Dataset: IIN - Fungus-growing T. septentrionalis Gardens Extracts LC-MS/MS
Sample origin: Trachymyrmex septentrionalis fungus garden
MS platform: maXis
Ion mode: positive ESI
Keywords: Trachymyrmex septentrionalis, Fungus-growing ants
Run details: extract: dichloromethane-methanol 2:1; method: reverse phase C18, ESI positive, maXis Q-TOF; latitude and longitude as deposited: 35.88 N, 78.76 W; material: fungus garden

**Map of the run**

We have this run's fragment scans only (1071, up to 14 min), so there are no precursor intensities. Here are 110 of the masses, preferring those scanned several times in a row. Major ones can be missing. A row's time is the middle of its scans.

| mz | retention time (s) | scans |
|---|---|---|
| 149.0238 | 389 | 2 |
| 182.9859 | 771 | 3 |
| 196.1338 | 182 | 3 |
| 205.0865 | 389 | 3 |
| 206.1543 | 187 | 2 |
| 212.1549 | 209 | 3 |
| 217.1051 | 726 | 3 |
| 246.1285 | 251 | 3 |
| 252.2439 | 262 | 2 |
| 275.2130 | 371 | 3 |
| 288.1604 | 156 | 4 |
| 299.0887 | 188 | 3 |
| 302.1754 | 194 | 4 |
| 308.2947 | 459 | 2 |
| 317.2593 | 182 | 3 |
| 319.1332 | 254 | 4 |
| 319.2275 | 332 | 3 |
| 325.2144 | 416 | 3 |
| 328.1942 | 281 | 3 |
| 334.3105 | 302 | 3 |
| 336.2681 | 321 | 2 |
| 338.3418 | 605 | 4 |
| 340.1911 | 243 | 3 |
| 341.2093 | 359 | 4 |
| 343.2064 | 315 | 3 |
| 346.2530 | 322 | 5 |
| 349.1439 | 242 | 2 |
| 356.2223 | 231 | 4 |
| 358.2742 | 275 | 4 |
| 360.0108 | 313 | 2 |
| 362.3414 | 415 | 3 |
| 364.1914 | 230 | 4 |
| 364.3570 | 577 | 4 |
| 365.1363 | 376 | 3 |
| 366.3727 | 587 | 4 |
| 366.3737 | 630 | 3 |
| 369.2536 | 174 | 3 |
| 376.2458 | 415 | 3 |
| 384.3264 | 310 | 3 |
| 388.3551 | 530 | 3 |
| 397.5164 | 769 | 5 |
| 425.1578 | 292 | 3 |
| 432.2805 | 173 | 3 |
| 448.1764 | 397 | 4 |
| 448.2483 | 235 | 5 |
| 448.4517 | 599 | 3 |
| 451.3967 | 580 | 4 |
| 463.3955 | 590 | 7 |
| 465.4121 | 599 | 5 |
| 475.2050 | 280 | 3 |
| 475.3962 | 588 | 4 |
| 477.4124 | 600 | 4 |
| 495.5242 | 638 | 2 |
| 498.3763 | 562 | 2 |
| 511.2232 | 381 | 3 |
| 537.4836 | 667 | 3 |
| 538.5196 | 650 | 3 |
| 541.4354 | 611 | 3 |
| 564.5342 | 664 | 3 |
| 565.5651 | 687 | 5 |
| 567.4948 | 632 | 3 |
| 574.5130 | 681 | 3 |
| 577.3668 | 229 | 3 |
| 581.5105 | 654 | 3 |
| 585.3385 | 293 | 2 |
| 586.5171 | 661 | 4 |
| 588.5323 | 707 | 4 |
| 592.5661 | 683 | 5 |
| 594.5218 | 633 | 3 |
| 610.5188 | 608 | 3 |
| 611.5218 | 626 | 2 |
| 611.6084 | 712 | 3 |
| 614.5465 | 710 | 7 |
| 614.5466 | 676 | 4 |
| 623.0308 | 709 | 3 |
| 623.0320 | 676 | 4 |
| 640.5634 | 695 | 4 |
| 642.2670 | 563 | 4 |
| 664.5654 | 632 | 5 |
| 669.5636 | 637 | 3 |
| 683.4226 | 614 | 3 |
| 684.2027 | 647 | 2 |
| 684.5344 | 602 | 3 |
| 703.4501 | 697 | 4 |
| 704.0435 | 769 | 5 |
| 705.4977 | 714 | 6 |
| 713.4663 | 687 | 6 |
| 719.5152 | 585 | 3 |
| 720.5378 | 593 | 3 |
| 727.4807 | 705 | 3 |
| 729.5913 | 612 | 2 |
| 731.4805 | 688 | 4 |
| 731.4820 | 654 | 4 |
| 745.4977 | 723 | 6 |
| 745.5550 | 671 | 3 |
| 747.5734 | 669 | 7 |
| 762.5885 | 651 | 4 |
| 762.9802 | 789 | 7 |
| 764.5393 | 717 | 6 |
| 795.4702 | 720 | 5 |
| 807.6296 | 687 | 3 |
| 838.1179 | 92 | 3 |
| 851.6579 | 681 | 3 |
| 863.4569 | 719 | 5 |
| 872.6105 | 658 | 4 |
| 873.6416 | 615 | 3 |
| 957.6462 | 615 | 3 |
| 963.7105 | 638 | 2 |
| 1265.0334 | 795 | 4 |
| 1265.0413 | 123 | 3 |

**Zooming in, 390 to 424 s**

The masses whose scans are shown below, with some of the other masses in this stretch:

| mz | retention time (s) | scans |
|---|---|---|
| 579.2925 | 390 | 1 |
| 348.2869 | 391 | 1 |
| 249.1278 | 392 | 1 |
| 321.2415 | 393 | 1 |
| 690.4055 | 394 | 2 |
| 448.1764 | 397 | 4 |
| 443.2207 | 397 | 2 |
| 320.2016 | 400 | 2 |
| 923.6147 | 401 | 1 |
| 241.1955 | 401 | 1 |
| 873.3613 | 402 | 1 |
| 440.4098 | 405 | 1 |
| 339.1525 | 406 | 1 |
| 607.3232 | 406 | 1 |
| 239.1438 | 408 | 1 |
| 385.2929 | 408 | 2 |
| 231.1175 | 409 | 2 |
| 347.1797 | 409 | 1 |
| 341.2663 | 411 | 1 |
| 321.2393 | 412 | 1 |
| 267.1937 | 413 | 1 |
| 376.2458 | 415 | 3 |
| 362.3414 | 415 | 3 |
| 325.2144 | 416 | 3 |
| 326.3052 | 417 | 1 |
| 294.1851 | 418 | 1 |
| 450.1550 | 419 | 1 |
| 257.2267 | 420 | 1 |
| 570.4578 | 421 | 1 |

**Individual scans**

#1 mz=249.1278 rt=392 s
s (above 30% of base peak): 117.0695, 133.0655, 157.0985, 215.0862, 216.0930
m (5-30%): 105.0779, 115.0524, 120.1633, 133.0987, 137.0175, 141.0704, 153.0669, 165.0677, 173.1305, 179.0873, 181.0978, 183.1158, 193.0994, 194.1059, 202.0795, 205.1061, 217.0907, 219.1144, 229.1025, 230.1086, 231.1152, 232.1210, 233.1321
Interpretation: Tentative composition C18H17O+.
Peak assignments:
- 231.1152 = C18H15+
- 215.0862 = C17H11+
- 193.0994 = C15H13+
- 183.1158 = C14H15+
- 141.0704 = C11H9+
- 133.0655 = C9H9O+
- 117.0695 = C9H9+
Structure candidates, most likely first:
- 2,5-diphenylhex-3-yne-2,5-diol, CC(O)(C#CC(C)(O)c1ccccc1)c1ccccc1 as [M+H-H2O]+ (0.05)
- 11-methyl-16,17-dihydro-15H-cyclopenta[a]phenanthren-17-ol, Cc1cc2c(c3ccc4ccccc4c13)CCC2O as [M+H]+ (0.05)
- something else (0.90)

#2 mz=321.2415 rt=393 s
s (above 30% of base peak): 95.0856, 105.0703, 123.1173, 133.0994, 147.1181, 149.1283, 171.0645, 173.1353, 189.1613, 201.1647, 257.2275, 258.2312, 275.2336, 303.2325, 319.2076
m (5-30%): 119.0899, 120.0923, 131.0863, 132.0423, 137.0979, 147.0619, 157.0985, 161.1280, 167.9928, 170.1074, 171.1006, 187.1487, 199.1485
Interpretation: Ion formula C20H33O3+; adduct and structure open. Some main peaks are unassigned, so the spectrum may be mixed.

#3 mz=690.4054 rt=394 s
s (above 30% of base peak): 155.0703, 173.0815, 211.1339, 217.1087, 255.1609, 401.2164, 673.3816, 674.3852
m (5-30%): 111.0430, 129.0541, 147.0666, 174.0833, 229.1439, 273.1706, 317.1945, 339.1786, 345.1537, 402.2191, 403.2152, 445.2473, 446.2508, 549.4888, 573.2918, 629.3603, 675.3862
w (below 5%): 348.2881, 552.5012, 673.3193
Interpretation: Tentative composition C34H60NO13+.
Peak assignments:
- 673.3816 = C34H57O13+
- 573.2918 = C28H45O12+
- 403.2152 = C16H35O11+
- 401.2164 = C20H33O8+
- 348.2881 = C22H38NO2+
- 345.1537 = C16H25O8+
- 339.1786 = C18H27O6+
- 317.1945 = C16H29O6+
- 273.1706 = C14H25O5+
- 229.1439 = C12H21O4+
- 211.1339 = C12H19O3+
- 173.0815 = C8H13O4+
- 155.0703 = C8H11O3+
- 129.0541 = C6H9O3+
- 111.0430 = C6H7O2+

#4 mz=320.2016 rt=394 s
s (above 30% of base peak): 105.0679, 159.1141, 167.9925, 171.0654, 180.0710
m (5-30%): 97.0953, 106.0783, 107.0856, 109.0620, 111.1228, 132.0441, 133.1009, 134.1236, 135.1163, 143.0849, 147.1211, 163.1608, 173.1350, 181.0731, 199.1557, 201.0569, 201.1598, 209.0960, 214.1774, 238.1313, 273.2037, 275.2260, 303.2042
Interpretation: Low-mass fragments fit 133.1009 C10H13+, 107.0856 C8H11+. No formula scored well. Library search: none.

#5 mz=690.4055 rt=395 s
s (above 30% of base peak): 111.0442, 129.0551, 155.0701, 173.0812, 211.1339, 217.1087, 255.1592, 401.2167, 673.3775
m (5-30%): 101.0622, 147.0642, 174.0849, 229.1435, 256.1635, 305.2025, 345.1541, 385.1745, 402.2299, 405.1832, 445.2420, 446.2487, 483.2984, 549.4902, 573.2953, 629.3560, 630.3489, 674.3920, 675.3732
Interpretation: Ion C34H60NO13+, likely [M+NH4]+ of C34H56O13; structure open.
Peak assignments:
- 673.3775 = C34H57O13+
- 630.3489 = C31H52NO12+
- 629.3560 = C32H53O12+
- 483.2984 = C26H43O8+
- 445.2420 = C22H37O9+
- 402.2299 = C16H36NO10+
- 401.2167 = C20H33O8+
- 345.1541 = C16H25O8+
- 255.1592 = C14H23O4+
- 229.1435 = C12H21O4+
- 217.1087 = C10H17O5+
- 211.1339 = C12H19O3+
- 173.0812 = C8H13O4+
- 155.0701 = C8H11O3+
- 147.0642 = C6H11O4+
- 129.0551 = C6H9O3+
- 111.0442 = C6H7O2+

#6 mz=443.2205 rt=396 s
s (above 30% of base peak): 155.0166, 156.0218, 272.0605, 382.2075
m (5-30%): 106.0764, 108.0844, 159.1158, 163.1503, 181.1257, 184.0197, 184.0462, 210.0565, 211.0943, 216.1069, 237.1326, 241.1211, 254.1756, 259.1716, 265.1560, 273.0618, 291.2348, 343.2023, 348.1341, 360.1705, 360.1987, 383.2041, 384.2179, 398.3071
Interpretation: Formula candidates: C21H35N2O6S+ 0.09. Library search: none.

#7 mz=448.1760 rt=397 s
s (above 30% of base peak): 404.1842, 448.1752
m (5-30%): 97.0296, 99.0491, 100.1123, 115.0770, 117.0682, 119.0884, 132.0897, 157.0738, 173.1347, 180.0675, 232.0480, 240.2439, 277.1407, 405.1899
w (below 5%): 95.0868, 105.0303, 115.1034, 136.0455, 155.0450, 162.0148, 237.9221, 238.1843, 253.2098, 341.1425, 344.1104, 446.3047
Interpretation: Precursor loses CO2 to 404.1842. Low-mass fragments fit 100.1123 C6H14N+, 97.0296 C5H5O2+, 95.0868 C7H11+. No formula scored well. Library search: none.

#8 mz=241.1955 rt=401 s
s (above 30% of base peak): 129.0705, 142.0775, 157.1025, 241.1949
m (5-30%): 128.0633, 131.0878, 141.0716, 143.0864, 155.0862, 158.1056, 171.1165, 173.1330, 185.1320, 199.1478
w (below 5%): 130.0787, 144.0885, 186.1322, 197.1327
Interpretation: Ion formula C18H25+; adduct and structure open.
Peak assignments:
- 241.1949 = precursor
- 199.1478 = C15H19+
- 197.1327 = C15H17+
- 185.1320 = C14H17+
- 173.1330 = C13H17+
- 171.1165 = C13H15+
- 155.0862 = C12H11+
- 143.0864 = C11H11+
- 129.0705 = C10H9+

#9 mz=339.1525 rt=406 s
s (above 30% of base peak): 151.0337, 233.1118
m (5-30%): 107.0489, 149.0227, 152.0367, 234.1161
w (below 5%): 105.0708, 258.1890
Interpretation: Ion C20H23N2OS+, likely [M+H]+ of C20H22N2OS; structure open.
Peak assignments:
- 233.1118 = C13H17N2S+
- 151.0337 = C7H7N2S+
- 107.0489 = C7H7O+
- 105.0708 = C8H9+

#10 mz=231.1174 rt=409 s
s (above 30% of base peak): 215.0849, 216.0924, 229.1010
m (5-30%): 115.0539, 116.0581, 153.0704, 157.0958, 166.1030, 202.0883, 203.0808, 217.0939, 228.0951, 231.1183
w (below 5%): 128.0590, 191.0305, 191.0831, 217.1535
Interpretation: Ion formula C18H15+; adduct and structure open.
Peak assignments:
- 231.1183 = precursor
- 215.0849 = C17H11+
- 153.0704 = C12H9+
- 115.0539 = C9H7+

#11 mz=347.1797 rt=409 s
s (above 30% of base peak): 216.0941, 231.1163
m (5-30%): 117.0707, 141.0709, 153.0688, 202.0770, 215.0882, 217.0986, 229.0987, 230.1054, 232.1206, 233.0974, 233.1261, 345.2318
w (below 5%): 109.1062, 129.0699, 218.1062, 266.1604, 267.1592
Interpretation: Low-mass fragments fit 141.0709 C11H9+, 117.0707 C9H9+. No formula scored well. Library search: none.

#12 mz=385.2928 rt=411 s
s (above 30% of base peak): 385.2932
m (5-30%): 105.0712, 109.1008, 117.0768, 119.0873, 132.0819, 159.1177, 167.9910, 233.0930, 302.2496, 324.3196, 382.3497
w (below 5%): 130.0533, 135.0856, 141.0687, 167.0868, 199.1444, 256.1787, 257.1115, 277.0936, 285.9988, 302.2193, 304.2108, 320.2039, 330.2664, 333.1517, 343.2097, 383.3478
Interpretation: Low-mass fragments fit 159.1177 C12H15+, 132.0819 C9H10N+. No formula scored well. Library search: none.

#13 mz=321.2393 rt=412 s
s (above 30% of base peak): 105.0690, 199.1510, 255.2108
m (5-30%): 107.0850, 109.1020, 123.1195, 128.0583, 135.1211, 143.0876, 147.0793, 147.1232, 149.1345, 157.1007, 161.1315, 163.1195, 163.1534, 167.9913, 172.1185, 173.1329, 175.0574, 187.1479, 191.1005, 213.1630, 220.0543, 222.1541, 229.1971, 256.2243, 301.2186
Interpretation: Low-mass fragments fit 147.1232 C5H15N4O+, 109.1020 C8H13+. No formula scored well. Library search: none.

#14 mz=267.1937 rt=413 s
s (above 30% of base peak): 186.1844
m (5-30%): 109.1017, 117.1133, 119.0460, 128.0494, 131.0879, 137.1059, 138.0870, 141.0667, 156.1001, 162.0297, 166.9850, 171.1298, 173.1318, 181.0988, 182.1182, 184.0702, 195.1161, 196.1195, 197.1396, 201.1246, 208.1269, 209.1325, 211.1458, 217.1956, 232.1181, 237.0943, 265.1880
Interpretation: Low-mass fragments fit 117.1133 C4H13N4+, 109.1017 C8H13+. No formula scored well. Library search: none.

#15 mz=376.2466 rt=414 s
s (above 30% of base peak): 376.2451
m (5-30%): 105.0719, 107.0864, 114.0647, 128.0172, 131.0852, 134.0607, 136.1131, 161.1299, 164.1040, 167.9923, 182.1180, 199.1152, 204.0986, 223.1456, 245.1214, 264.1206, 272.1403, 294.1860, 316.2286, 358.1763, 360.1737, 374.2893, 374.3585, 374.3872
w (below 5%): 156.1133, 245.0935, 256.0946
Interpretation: Tentative composition C20H35NNaO4+. This scan alone may not settle the call.
Peak assignments:
- 376.2451 = precursor
- 316.2286 = C20H30NO2+
- 264.1206 = C12H19NNaO4+
- 204.0986 = C10H15NNaO2+
- 182.1180 = C10H16NO2+
- 164.1040 = C8H15NNaO+
- 136.1131 = C9H14N+
- 134.0607 = C8H8NO+
- 131.0852 = C10H11+
- 107.0864 = C8H11+

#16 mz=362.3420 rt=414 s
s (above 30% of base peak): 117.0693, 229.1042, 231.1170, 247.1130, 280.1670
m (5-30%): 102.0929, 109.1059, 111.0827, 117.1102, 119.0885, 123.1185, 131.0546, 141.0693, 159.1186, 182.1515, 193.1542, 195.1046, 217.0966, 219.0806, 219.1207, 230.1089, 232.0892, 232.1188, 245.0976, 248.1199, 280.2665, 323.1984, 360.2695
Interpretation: Tentative composition C24H44NO+. Some main peaks are unassigned, so the spectrum may be mixed.

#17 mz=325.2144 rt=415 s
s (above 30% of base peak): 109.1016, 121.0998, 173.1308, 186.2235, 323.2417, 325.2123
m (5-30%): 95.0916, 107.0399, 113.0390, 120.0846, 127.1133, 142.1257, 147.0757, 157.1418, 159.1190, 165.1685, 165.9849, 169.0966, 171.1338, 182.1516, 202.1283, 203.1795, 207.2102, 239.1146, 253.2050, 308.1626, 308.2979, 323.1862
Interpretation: Tentative composition C20H30NaO2+. Another ion of the same compound would help confirm this. Some main peaks are unassigned, so the spectrum may be mixed.

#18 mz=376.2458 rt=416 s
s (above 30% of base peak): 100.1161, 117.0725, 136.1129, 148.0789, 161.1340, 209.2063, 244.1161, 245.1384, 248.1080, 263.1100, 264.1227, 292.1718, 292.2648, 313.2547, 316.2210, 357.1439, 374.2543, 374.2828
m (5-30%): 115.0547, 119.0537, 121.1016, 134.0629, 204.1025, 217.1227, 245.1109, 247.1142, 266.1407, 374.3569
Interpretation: Low-mass fragments fit 136.1129 C9H14N+, 121.1016 C9H13+, 115.0547 C9H7+. No formula scored well. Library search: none.

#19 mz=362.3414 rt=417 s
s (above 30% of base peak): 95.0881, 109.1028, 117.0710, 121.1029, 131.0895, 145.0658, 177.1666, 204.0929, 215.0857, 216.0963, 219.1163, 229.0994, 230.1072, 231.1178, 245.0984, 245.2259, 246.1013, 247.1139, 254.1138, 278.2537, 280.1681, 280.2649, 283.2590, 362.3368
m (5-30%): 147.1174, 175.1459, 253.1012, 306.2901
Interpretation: Low-mass fragments fit 147.1174 C11H15+, 117.0710 C9H9+. No formula scored well. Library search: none.

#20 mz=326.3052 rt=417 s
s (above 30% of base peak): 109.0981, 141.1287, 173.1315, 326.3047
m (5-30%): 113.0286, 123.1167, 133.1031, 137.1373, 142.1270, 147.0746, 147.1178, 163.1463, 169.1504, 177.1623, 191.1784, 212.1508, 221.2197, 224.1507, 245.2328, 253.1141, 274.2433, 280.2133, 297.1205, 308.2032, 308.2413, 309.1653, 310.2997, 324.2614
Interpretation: Ion formula C20H40NO2+; adduct and structure open. Some main peaks are unassigned, so the spectrum may be mixed.

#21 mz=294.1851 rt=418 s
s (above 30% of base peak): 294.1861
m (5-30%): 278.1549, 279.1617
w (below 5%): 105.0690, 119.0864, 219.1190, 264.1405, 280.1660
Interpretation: Tentative composition C20H24NO+.
Peak assignments:
- 294.1861 = precursor
- 278.1549 = C19H20NO+
- 119.0864 = C9H11+
- 105.0690 = C8H9+

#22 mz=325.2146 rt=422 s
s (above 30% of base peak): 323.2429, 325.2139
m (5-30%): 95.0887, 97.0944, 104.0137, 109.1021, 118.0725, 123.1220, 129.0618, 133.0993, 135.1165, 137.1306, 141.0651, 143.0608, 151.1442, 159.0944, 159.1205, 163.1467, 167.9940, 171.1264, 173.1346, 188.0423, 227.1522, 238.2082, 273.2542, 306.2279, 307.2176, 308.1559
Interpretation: Ion formula C20H30NaO2+; adduct and structure open. Another ion of the same compound would help confirm this.

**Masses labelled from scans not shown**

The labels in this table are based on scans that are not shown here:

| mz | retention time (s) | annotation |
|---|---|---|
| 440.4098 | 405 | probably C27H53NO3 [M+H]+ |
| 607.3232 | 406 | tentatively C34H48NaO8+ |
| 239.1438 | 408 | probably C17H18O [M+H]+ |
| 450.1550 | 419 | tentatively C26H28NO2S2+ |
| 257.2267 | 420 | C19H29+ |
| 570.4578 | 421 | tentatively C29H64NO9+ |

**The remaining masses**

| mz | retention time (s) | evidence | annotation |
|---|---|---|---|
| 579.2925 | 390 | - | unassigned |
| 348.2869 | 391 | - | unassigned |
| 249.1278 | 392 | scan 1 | tentatively C18H17O+ |
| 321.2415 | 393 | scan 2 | probably C20H33O3+ (the spectrum may be mixed) |
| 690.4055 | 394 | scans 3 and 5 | probably C34H56O13 [M+NH4]+ |
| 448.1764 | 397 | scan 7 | unassigned |
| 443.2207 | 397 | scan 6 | unassigned |
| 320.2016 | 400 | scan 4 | unassigned |
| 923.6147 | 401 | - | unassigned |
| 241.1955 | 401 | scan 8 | C18H25+ |
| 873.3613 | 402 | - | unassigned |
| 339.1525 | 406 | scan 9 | probably C20H22N2OS [M+H]+ |
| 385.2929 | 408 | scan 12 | unassigned |
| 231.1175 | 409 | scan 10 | C18H15+ |
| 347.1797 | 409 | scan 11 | unassigned |
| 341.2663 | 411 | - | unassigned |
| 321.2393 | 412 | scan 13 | unassigned |
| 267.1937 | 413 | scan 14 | unassigned |
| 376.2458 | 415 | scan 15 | tentatively C20H35NNaO4+ |
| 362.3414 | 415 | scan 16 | tentatively C24H44NO+ (the spectrum may be mixed) |
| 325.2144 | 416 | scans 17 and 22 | tentatively C20H30NaO2+ (the spectrum may be mixed) |
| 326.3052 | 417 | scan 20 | probably C20H40NO2+ (the spectrum may be mixed) |
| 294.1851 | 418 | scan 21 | tentatively C20H24NO+ |